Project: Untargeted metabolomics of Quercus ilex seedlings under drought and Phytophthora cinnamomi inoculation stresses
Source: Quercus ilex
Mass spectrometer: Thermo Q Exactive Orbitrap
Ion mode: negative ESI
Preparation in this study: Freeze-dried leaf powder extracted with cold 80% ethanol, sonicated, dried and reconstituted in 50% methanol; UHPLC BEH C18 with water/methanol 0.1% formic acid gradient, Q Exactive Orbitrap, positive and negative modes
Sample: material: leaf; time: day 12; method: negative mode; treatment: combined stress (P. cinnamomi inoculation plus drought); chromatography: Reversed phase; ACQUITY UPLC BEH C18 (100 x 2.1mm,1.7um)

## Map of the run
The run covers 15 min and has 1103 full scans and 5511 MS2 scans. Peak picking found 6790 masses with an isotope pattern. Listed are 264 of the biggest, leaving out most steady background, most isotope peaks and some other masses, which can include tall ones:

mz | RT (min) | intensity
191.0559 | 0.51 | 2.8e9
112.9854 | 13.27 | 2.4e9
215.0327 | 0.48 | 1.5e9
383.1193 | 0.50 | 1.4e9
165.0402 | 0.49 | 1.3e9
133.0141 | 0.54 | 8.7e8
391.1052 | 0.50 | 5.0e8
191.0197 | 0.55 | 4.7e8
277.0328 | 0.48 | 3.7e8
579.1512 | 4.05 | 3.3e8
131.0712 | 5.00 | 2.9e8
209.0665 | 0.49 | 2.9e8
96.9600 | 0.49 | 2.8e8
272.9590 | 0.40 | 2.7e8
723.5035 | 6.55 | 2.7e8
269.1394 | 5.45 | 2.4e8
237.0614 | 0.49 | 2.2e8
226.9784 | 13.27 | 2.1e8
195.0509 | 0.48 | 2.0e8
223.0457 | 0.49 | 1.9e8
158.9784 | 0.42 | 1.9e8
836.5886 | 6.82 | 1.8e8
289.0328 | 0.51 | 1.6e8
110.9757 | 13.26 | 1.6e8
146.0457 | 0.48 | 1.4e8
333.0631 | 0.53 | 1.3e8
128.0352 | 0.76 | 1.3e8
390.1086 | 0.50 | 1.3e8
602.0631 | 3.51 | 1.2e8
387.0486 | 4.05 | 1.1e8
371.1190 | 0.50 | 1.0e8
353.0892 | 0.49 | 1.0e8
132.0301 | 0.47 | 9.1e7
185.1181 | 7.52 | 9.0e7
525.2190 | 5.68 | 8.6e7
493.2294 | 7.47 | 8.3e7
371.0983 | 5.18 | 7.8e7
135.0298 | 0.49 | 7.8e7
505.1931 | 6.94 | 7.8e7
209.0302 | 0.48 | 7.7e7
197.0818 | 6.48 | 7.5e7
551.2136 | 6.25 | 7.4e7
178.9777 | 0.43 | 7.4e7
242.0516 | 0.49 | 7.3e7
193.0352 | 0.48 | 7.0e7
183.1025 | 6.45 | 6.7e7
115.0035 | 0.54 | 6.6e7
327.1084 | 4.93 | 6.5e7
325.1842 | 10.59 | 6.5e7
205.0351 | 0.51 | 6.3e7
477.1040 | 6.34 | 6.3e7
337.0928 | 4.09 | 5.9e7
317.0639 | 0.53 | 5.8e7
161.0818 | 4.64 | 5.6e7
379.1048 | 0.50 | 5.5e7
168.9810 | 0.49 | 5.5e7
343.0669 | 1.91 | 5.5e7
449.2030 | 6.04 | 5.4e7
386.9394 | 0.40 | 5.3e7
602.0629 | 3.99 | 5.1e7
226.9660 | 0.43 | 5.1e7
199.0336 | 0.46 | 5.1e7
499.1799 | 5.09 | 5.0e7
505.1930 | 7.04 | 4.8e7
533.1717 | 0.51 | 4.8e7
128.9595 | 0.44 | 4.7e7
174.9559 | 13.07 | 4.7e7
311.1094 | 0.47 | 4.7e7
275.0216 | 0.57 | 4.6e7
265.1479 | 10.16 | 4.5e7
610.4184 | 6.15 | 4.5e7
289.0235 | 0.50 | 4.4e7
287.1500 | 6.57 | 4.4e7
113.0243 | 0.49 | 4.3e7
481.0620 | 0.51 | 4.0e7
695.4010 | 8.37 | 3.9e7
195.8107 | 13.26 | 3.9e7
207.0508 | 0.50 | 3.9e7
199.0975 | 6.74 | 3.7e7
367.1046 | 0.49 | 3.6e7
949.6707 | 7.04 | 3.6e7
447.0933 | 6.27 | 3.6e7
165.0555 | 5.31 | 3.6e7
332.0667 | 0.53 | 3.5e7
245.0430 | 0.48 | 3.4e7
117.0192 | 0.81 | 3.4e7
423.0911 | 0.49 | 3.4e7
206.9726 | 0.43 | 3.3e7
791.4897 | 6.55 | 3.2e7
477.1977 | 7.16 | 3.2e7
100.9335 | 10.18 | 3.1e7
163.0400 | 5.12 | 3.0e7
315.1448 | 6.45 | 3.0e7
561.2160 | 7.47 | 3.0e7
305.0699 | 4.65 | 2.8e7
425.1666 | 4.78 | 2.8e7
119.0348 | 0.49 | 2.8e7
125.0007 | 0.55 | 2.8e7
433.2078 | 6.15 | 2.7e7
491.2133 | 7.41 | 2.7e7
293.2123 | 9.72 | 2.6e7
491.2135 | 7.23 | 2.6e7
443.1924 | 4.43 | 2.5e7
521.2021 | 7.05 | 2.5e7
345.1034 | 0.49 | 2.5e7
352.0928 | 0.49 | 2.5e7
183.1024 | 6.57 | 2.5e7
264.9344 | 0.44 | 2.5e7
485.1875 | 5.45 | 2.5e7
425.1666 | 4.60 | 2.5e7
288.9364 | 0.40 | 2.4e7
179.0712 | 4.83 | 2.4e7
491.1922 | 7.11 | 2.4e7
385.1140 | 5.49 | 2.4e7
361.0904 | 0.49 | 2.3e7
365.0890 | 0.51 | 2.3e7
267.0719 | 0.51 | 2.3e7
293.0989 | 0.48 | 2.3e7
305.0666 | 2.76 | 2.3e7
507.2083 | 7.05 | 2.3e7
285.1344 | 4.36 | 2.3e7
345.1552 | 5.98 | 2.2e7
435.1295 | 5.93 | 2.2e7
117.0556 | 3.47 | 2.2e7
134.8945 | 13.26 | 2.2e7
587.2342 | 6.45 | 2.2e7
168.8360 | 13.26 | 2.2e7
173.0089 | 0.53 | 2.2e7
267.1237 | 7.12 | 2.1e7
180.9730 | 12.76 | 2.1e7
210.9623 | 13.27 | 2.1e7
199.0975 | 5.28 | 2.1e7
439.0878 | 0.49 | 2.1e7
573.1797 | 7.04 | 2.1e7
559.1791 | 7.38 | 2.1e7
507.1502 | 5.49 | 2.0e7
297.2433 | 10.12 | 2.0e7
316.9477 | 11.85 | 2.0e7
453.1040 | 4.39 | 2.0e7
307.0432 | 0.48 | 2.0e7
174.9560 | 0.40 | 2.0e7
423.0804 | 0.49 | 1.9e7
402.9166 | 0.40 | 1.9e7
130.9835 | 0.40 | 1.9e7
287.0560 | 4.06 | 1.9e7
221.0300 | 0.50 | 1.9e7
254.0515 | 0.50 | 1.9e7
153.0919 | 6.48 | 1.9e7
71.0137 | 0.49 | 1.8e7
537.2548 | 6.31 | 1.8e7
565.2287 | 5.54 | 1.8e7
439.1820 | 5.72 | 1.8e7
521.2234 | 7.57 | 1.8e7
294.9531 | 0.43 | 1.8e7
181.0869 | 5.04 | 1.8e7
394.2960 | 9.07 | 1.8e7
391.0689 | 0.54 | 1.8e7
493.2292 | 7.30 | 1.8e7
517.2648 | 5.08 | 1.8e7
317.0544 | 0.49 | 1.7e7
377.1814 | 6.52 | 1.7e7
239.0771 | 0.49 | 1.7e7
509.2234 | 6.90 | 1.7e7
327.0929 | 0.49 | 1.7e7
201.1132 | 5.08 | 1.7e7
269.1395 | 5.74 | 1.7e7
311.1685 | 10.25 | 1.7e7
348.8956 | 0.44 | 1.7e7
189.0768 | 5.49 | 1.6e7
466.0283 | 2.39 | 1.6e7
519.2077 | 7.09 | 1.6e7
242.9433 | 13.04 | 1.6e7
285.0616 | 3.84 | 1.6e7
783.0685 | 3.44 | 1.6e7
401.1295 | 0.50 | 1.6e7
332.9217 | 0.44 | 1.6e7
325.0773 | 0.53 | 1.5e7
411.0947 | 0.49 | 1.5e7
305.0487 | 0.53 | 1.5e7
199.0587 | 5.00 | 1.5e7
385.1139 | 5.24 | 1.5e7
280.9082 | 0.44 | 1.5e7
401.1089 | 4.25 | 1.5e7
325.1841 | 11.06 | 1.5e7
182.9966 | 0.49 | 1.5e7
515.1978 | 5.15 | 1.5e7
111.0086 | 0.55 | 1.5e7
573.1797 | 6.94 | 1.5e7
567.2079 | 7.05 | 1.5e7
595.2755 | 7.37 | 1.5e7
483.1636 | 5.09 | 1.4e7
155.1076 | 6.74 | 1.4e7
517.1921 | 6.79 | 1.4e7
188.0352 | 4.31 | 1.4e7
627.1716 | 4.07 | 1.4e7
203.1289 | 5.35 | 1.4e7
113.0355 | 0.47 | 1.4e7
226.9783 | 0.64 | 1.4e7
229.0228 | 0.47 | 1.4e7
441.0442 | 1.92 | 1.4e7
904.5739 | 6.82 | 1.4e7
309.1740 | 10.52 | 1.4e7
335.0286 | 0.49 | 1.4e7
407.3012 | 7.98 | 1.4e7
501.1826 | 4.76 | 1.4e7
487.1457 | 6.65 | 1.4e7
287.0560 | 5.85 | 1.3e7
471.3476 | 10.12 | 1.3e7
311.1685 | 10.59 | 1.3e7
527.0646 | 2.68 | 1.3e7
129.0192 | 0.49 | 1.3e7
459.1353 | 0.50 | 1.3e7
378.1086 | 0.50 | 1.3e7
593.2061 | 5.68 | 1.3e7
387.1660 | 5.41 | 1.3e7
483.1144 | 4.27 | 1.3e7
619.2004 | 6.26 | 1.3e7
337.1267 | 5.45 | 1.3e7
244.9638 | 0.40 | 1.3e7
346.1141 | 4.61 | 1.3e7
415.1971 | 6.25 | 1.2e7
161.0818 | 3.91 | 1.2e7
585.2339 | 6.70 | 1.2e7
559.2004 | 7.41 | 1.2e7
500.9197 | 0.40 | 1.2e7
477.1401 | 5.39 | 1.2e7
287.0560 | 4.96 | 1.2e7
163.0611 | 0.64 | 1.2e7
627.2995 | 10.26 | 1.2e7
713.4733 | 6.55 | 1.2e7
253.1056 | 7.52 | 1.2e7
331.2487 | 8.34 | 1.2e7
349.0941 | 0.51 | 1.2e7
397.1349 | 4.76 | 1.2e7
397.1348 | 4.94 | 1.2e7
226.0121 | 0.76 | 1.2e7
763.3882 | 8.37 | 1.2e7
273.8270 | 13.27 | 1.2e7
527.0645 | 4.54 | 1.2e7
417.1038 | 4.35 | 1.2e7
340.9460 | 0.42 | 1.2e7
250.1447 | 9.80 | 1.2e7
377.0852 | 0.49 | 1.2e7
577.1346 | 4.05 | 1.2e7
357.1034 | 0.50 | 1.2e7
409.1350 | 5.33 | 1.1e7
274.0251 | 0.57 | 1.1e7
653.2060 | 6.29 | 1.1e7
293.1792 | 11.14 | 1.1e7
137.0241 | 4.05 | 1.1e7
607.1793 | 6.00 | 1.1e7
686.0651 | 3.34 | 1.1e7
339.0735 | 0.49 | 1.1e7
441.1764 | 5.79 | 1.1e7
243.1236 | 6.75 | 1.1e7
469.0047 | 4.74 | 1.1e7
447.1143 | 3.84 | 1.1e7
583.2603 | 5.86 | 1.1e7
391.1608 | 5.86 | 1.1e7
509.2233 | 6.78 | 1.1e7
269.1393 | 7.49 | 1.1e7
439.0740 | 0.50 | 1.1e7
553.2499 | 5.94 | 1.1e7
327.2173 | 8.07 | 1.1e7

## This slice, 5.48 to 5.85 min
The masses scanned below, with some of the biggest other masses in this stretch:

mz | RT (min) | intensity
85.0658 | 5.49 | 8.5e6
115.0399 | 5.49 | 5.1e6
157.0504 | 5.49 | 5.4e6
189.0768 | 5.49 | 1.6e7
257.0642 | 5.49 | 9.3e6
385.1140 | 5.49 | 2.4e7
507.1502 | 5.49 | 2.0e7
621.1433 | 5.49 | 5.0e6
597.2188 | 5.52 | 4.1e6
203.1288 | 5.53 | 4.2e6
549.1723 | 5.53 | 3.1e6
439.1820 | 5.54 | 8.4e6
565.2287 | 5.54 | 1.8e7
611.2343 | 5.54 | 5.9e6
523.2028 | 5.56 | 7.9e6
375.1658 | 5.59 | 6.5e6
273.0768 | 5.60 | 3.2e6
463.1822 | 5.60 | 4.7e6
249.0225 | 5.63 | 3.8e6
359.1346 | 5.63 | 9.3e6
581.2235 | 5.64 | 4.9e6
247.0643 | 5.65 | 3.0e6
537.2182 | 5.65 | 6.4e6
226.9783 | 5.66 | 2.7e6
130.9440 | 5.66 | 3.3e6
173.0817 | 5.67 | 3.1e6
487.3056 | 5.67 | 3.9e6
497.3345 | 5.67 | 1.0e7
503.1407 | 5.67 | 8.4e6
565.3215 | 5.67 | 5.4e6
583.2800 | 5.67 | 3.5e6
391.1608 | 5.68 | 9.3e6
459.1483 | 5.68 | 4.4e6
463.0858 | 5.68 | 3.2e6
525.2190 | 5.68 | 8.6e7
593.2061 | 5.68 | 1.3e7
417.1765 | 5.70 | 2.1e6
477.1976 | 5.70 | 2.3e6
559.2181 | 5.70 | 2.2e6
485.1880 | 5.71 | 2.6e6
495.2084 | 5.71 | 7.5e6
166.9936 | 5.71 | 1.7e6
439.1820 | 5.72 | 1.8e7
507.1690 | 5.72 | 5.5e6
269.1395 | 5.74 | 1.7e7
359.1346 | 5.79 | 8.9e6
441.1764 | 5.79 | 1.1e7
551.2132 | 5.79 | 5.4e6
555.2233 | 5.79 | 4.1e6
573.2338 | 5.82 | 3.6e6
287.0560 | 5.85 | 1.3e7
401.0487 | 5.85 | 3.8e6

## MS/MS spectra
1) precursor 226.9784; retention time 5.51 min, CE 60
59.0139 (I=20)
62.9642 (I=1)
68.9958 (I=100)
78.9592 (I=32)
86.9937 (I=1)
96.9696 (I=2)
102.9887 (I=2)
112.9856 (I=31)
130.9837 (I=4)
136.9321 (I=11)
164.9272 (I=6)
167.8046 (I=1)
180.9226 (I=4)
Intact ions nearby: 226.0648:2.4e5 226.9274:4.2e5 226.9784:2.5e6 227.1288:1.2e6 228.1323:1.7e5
Ion formula C4HF6O4-; adduct and structure open.
Annotated peaks: 68.9958 = CF3- (C3HF3O4 lost); 112.9856 = C2F3O2- (C2HF3O2 lost)

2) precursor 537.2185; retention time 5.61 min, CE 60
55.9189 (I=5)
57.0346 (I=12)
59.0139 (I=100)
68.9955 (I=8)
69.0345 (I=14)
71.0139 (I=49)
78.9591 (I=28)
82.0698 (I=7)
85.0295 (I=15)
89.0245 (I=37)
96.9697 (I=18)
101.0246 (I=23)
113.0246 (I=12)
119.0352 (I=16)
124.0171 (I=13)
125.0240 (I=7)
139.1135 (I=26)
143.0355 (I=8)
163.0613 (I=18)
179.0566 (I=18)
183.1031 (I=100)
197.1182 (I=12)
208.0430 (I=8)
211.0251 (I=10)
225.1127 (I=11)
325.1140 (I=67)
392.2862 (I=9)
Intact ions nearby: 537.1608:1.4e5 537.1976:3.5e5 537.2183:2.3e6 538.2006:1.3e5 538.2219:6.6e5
Ion formula C23H37O14-; adduct and structure open.
Annotated peaks: 57.0346 = C3H5O-; 59.0139 = C2H3O2-; 69.0345 = C4H5O-; 71.0139 = C3H3O2-; 85.0295 = C4H5O2-; 89.0245 = C3H5O3-; 101.0246 = C4H5O3-; 113.0246 = C5H5O3-; 119.0352 = C4H7O4-; 124.0171 = C6H4O3-•; 125.0240 = C6H5O3-; 139.1135 = C9H15O-; 143.0355 = C6H7O4-; 163.0613 = C6H11O5-; 179.0566 = C6H11O6-; 183.1031 = C10H15O3-; 197.1182 = C11H17O3-; 211.0251 = C9H7O6-; 225.1127 = C12H17O4-; 325.1140 = C12H21O10-

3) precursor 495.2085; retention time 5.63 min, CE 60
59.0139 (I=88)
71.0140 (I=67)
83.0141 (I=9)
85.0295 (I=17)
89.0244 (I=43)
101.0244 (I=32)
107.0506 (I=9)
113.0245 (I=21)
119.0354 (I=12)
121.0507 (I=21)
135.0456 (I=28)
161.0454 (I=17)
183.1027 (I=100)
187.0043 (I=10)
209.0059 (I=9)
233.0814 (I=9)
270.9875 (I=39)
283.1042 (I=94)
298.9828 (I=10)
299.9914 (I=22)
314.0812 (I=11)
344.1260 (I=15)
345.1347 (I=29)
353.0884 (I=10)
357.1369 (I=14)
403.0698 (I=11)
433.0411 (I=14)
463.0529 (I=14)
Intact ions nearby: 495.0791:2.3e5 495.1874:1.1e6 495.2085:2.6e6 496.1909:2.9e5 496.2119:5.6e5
Tentative composition C21H35O13-.
Annotated peaks: 59.0139 = C2H3O2-; 71.0140 = C3H3O2-; 83.0141 = C4H3O2-; 85.0295 = C4H5O2-; 89.0244 = C3H5O3-; 101.0244 = C4H5O3-; 107.0506 = C7H7O-; 113.0245 = C5H5O3-; 119.0354 = C4H7O4-; 121.0507 = C4H9O4-; 135.0456 = C8H7O2-; 161.0454 = C6H9O5-; 183.1027 = C10H15O3-; 233.0814 = C13H13O4-; 283.1042 = C10H19O9-; 344.1260 = C19H20O6-•; 345.1347 = C19H21O6-

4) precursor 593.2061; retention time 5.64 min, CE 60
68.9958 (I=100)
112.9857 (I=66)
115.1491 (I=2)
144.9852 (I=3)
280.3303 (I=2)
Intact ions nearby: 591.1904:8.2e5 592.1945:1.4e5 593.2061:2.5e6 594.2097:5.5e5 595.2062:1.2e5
Ion formula C23H38NaO16-; adduct and structure open. This ion alone may not settle the call.
Annotated peaks: 68.9958 = CH2NaO2-; 112.9857 = C2H2NaO4-

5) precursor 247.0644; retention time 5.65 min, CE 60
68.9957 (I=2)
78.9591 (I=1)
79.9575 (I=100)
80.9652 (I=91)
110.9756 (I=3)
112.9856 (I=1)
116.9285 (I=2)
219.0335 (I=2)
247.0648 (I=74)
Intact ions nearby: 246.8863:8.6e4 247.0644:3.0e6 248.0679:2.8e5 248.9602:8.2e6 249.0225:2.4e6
Ion C10H15O5S-, likely [M-H]- of C10H16O5S; structure open. Likely class: Prenol lipids.
Annotated peaks: 80.9652 = HO3S- (C10H14O2 lost); 247.0648 = C10H15O5S- precursor

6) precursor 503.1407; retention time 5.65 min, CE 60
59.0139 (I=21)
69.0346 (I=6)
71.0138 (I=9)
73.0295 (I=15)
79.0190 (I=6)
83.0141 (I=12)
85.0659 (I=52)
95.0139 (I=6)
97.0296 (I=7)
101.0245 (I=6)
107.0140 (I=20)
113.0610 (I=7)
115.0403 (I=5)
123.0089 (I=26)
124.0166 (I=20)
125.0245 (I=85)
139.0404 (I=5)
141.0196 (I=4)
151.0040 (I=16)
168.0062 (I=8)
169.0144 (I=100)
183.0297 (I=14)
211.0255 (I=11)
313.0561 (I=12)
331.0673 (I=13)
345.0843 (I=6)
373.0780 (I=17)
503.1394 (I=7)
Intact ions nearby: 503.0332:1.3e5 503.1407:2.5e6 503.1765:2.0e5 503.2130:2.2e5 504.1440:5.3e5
Ion C21H27O14-, likely [M-H]- of C21H28O14; structure open.
Annotated peaks: 59.0139 = C2H3O2-; 69.0346 = C4H5O-; 71.0138 = C3H3O2-; 73.0295 = C3H5O2-; 79.0190 = C5H3O-; 83.0141 = C4H3O2-; 85.0659 = C5H9O-; 95.0139 = C5H3O2-; 97.0296 = C5H5O2-; 101.0245 = C4H5O3-; 113.0610 = C6H9O2-; 115.0403 = C5H7O3-; 124.0166 = C6H4O3-•; 125.0245 = C6H5O3-; 139.0404 = C7H7O3-; 141.0196 = C6H5O4-; 169.0144 = C7H5O5-; 183.0297 = C8H7O5-; 211.0255 = C9H7O6-; 313.0561 = C13H13O9- (C8H14O5 lost); 331.0673 = C13H15O10- (C8H12O4 lost); 373.0780 = C15H17O11- (C6H10O3 lost); 503.1394 = C21H27O14- precursor

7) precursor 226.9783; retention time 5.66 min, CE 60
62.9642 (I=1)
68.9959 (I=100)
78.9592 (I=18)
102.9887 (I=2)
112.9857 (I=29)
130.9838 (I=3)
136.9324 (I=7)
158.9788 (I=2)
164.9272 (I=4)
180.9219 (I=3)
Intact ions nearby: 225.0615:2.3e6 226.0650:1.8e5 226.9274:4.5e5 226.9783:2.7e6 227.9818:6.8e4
Ion formula C4HF6O4-; adduct and structure open.
Annotated peaks: 68.9959 = CF3- (C3HF3O4 lost); 112.9857 = C2F3O2- (C2HF3O2 lost)

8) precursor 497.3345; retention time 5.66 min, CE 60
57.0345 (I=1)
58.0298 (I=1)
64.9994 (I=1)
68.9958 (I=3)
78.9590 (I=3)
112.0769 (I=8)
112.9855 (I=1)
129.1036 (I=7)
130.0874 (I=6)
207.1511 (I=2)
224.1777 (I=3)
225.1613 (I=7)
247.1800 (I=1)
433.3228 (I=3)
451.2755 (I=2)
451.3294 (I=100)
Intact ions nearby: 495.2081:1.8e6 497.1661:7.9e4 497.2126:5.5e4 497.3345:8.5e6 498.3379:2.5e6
Ion formula C25H45N4O6-; adduct and structure open.
Annotated peaks: 112.0769 = C6H10NO-; 129.1036 = C6H13N2O-; 130.0874 = C6H12NO2-; 225.1613 = C12H21N2O2-; 451.3294 = C24H43N4O4- (CH2O2 lost)

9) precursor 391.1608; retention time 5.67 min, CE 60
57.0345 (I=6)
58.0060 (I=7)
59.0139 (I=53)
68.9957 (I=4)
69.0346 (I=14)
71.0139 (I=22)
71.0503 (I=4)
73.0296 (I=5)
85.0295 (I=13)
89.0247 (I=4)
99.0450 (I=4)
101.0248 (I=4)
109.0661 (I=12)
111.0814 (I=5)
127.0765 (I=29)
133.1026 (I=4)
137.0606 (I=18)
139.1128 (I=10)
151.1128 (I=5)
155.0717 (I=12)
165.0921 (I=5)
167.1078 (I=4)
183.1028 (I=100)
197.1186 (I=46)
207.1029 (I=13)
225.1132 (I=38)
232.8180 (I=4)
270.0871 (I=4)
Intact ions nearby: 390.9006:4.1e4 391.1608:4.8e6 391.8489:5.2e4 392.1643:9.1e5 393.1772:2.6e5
Ion formula C17H27O10-; adduct and structure open.
Annotated peaks: 57.0345 = C3H5O-; 59.0139 = C2H3O2-; 69.0346 = C4H5O-; 71.0139 = C3H3O2-; 73.0296 = C3H5O2-; 85.0295 = C4H5O2-; 89.0247 = C3H5O3-; 101.0248 = C4H5O3-; 109.0661 = C7H9O-; 111.0814 = C7H11O-; 127.0765 = C7H11O2-; 137.0606 = C8H9O2-; 139.1128 = C9H15O-; 151.1128 = C10H15O-; 155.0717 = C8H11O3-; 165.0921 = C10H13O2-; 167.1078 = C10H15O2-; 183.1028 = C10H15O3-; 197.1186 = C11H17O3- (C6H10O7 lost); 207.1029 = C12H15O3- (C5H12O7 lost); 225.1132 = C12H17O4- (C5H10O6 lost)

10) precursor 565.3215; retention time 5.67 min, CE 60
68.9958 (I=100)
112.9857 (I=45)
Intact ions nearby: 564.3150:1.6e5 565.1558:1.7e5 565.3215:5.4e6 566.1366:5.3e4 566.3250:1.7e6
Appears at about the same time as scan 8, and the two masses fit one molecule, C24H44N4O4, as [M+HCOO]- there and [M+HCOO+HCOONa]- here. So this ion is probably C26H46N4NaO8-.
Annotated peaks: 68.9958 = CH2NaO2-; 112.9857 = C2H2NaO4-

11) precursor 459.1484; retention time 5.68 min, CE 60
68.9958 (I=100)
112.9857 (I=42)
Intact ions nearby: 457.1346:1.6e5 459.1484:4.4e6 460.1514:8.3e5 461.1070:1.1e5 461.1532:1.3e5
Tentative composition C18H28NaO12-. This ion alone may not settle the call.
Annotated peaks: 68.9958 = CH2NaO2-; 112.9857 = C2H2NaO4-

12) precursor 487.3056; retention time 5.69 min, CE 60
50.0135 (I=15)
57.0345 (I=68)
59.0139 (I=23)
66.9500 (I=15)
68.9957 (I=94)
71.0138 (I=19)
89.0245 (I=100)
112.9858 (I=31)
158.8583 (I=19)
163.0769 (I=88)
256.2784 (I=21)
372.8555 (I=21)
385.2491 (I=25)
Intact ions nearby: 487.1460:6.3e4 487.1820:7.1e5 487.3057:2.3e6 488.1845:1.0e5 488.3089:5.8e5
Appears at about the same time as scan 8, and the two masses fit one molecule, C24H44N4O4, as [M+HCOO]- there and [M+Cl]- here. From this scan alone: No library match. Formula: undetermined. Fragments with one fitting formula: 89.0245 C3H5O3-, 71.0138 C3H3O2-, 59.0139 C2H3O2-, 57.0345 C3H5O-.

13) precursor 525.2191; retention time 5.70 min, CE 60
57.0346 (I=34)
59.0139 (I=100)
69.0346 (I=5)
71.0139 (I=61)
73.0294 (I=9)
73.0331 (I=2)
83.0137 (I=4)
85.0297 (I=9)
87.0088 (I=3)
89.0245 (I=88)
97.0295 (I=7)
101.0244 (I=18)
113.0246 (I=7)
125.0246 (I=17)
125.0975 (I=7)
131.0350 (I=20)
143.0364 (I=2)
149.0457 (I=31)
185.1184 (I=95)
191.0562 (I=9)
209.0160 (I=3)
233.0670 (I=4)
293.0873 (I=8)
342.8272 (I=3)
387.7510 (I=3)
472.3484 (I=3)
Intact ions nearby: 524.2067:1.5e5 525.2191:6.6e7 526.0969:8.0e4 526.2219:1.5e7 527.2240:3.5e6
Ion formula C22H37O14-; adduct and structure open.
Annotated peaks: 57.0346 = C3H5O-; 59.0139 = C2H3O2-; 69.0346 = C4H5O-; 71.0139 = C3H3O2-; 73.0294 = C3H5O2-; 85.0297 = C4H5O2-; 89.0245 = C3H5O3-; 97.0295 = C5H5O2-; 101.0244 = C4H5O3-; 113.0246 = C5H5O3-; 125.0246 = C6H5O3-; 125.0975 = C8H13O-; 131.0350 = C5H7O4-; 149.0457 = C5H9O5-; 185.1184 = C10H17O3-; 191.0562 = C7H11O6-; 293.0873 = C11H17O9-

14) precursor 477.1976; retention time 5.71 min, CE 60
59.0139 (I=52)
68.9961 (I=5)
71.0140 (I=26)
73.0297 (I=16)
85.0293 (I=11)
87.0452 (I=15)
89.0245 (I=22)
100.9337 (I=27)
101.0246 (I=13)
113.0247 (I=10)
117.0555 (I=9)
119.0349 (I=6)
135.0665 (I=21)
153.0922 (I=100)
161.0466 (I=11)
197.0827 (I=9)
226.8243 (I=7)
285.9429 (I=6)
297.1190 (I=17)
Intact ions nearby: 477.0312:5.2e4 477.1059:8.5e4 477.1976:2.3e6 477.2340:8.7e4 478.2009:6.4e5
Ion formula C21H33O12-; adduct and structure open.
Annotated peaks: 59.0139 = C2H3O2-; 71.0140 = C3H3O2-; 73.0297 = C3H5O2-; 85.0293 = C4H5O2-; 87.0452 = C4H7O2-; 89.0245 = C3H5O3-; 101.0246 = C4H5O3-; 113.0247 = C5H5O3-; 117.0555 = C5H9O3-; 119.0349 = C4H7O4-; 135.0665 = C5H11O4-; 153.0922 = C9H13O2-; 161.0466 = C6H9O5-; 197.0827 = C10H13O4-; 297.1190 = C11H21O9- (C10H12O3 lost)

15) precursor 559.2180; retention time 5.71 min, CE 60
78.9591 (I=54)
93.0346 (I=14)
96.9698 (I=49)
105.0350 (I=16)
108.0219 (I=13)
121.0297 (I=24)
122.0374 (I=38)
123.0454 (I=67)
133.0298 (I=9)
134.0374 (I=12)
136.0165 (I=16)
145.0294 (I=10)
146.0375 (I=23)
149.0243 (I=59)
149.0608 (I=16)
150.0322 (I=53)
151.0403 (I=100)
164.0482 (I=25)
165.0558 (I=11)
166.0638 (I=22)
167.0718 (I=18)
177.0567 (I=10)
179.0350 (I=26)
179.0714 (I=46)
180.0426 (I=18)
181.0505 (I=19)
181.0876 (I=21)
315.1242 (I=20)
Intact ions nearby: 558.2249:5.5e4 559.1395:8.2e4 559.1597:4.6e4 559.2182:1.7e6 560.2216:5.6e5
Tentative composition C29H35O11-.
Annotated peaks: 93.0346 = C6H5O-; 105.0350 = C7H5O-; 108.0219 = C6H4O2-•; 121.0297 = C7H5O2-; 122.0374 = C7H6O2-•; 123.0454 = C7H7O2-; 133.0298 = C8H5O2-; 134.0374 = C8H6O2-•; 136.0165 = C7H4O3-•; 145.0294 = C9H5O2-; 146.0375 = C9H6O2-•; 149.0243 = C8H5O3-; 149.0608 = C9H9O2-; 150.0322 = C8H6O3-•; 151.0403 = C8H7O3-; 164.0482 = C9H8O3-•; 165.0558 = C9H9O3-; 166.0638 = C9H10O3-•; 167.0718 = C9H11O3-; 177.0567 = C10H9O3-; 179.0350 = C9H7O4-; 179.0714 = C10H11O3-; 180.0426 = C9H8O4-•; 181.0505 = C9H9O4-; 181.0876 = C10H13O3-; 315.1242 = C18H19O5-

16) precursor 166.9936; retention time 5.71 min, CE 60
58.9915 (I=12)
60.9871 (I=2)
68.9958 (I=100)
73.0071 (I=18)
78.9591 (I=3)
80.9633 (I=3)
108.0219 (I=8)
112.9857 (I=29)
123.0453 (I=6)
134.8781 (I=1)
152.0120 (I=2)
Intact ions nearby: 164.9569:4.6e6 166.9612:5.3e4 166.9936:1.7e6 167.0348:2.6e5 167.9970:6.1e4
[M-H]- of C3H2F6O, probably Hexafluoro-2-propanol, OC(C(F)(F)F)C(F)(F)F.
Annotated peaks: 68.9958 = CF3- (C2HF3O lost)
Candidates for C3H2F6O [M-H]-, with the chance of each: Hexafluoro-2-propanol, OC(C(F)(F)F)C(F)(F)F (0.72); not listed (0.28)

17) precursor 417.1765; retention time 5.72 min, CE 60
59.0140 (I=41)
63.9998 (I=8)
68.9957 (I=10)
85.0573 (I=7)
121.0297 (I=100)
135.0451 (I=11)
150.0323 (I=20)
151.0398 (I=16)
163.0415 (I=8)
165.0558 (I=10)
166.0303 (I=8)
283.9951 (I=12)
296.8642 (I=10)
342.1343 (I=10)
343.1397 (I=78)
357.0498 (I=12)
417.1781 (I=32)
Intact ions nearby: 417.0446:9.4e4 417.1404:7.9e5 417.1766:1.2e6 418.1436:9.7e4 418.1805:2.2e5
Tentative composition C19H29O10-.
Annotated peaks: 59.0140 = C2H3O2-; 121.0297 = C7H5O2-; 135.0451 = C8H7O2-; 150.0323 = C8H6O3-•; 151.0398 = C8H7O3-; 165.0558 = C9H9O3-; 343.1397 = C16H23O8- (C3H6O2 lost); 417.1781 = C19H29O10- precursor

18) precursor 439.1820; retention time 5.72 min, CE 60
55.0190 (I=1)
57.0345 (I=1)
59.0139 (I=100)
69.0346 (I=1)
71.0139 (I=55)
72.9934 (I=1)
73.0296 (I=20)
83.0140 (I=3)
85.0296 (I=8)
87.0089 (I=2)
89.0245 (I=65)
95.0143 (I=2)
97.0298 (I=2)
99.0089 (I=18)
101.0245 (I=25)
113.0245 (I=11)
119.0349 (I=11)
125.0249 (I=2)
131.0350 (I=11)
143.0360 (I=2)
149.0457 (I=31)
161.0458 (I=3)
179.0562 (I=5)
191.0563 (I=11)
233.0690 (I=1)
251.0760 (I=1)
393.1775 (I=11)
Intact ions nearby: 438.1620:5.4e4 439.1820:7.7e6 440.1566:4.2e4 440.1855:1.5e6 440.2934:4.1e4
Ion formula C18H31O12-; adduct and structure open.
Annotated peaks: 59.0139 = C2H3O2-; 71.0139 = C3H3O2-; 73.0296 = C3H5O2-; 85.0296 = C4H5O2-; 89.0245 = C3H5O3-; 99.0089 = C4H3O3-; 101.0245 = C4H5O3-; 113.0245 = C5H5O3-; 119.0349 = C4H7O4-; 131.0350 = C5H7O4-; 149.0457 = C5H9O5-; 179.0562 = C6H11O6-; 191.0563 = C7H11O6-; 393.1775 = C17H29O10- (CH2O2 lost)

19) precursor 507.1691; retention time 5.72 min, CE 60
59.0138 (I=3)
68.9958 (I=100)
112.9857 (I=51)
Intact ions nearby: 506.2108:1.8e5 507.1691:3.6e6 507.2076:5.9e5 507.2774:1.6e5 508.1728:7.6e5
Elutes with scan 18, and the two masses fit one molecule, C18H32O12, as [M-H]- there and [M-H+HCOONa]- here. The ion is then C19H32NaO14-.
Annotated peaks: 68.9958 = CH2NaO2-; 112.9857 = C2H2NaO4-

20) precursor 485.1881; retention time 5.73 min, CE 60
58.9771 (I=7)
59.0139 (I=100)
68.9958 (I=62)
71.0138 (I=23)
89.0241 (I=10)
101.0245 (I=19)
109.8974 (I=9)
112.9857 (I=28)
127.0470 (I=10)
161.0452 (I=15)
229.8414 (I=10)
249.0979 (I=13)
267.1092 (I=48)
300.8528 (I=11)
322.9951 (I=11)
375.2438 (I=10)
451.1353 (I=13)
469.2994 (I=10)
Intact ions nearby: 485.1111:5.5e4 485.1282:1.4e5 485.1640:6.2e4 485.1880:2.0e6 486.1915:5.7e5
Appears at about the same time as scan 18, and the two masses fit one molecule, C18H32O12, as [M-H]- there and [M+HCOO]- here. The ion is then C19H33O14-.
Annotated peaks: 59.0139 = C2H3O2-; 71.0138 = C3H3O2-; 89.0241 = C3H5O3-; 101.0245 = C4H5O3-; 161.0452 = C6H9O5-; 249.0979 = C10H17O7-; 267.1092 = C10H19O8-

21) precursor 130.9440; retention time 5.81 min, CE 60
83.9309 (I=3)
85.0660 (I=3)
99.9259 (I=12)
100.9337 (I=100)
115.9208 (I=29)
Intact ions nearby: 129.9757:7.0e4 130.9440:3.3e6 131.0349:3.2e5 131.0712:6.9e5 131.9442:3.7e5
Likely inorganic or metal-containing ion.

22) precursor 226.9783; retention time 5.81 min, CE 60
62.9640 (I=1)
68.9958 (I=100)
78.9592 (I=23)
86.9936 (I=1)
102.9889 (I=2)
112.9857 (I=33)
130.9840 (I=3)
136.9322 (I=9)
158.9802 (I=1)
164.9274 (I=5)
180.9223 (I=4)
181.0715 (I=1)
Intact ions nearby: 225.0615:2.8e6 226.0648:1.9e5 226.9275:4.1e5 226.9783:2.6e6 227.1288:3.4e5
Ion formula C4HF6O4-; adduct and structure open.
Annotated peaks: 68.9958 = CF3- (C3HF3O4 lost); 112.9857 = C2F3O2- (C2HF3O2 lost)

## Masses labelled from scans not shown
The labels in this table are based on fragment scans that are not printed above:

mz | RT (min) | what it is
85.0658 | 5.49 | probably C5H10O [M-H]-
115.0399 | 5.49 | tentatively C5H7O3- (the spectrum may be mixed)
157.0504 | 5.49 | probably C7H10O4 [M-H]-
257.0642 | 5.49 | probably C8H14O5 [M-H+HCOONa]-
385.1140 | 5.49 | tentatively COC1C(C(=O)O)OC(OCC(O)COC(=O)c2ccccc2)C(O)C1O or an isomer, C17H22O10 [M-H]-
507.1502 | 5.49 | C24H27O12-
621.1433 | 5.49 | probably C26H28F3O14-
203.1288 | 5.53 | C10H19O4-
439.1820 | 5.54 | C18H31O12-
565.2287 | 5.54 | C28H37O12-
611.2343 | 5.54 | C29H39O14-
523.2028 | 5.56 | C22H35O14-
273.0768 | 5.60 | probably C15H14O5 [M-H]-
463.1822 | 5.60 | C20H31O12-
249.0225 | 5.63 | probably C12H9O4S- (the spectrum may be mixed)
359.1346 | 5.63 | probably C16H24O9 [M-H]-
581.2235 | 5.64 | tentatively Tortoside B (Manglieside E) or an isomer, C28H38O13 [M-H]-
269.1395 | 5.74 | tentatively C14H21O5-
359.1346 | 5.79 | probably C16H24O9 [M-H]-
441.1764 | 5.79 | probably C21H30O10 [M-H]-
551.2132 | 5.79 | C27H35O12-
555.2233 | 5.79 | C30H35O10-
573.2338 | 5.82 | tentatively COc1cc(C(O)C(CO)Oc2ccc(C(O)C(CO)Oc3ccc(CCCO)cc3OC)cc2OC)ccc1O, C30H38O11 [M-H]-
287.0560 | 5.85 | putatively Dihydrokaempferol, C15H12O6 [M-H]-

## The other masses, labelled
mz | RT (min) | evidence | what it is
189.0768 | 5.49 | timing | probably [M-H]- of the molecule that gives 257.0642 (C8H14O5)
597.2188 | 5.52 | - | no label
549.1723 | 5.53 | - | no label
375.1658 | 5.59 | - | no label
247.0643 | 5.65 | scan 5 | probably C10H16O5S [M-H]-
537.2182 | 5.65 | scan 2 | C23H37O14-
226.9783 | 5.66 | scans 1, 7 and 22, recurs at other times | C4HF6O4- (perhaps background, or a peak's tail)
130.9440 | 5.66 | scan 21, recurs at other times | probably an inorganic or metal-containing ion (perhaps background, or a peak's tail)
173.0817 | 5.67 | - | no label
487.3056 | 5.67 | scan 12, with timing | probably [M+Cl]- of the molecule that gives 497.3345 (C24H44N4O4)
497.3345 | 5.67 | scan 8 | C25H45N4O6-, which with 487.3056 and 565.3215 fits [M+HCOO]- of C24H44N4O4
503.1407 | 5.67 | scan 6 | probably C21H28O14 [M-H]-
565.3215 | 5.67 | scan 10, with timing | probably [M+HCOO+HCOONa]- of the molecule that gives 497.3345 (C24H44N4O4)
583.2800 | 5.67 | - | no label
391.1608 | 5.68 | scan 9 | C17H27O10-
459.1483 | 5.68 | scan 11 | tentatively C18H28NaO12-
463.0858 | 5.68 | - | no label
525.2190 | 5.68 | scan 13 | C22H37O14-
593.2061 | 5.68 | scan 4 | probably C23H38NaO16-
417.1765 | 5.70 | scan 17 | tentatively C19H29O10-
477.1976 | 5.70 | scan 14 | C21H33O12-
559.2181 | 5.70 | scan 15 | tentatively C29H35O11-
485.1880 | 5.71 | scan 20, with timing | probably [M+HCOO]- of the molecule that gives 439.1820 (C18H32O12)
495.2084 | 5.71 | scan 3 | tentatively C21H35O13-
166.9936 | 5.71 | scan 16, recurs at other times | likely Hexafluoro-2-propanol, C3H2F6O [M-H]- (perhaps background, or a peak's tail)
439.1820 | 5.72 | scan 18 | C18H31O12-, which with 485.1880 and 507.1690 fits [M-H]- of C18H32O12
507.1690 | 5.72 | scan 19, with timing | probably [M-H+HCOONa]- of the molecule that gives 439.1820 (C18H32O12)
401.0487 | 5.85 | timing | probably [M+CF3COO]- of the molecule that gives 287.0560 (putatively Dihydrokaempferol)

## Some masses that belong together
- At 5.49 min, 2 masses probably come from one molecule, C8H14O5: 257.0642 [M-H+HCOONa]- and 189.0768 [M-H]-.
- At 5.67 min, 3 masses probably come from one molecule, C24H44N4O4: 497.3345 [M+HCOO]-, 487.3056 [M+Cl]- and 565.3215 [M+HCOO+HCOONa]-.
- At 5.72 min, 3 masses probably come from one molecule, C18H32O12: 439.1820 [M-H]-, 485.1880 [M+HCOO]- and 507.1690 [M-H+HCOONa]-.
- At 5.85 min, 2 masses probably come from one molecule, putatively Dihydrokaempferol (C15H12O6): 287.0560 [M-H]- and 401.0487 [M+CF3COO]-.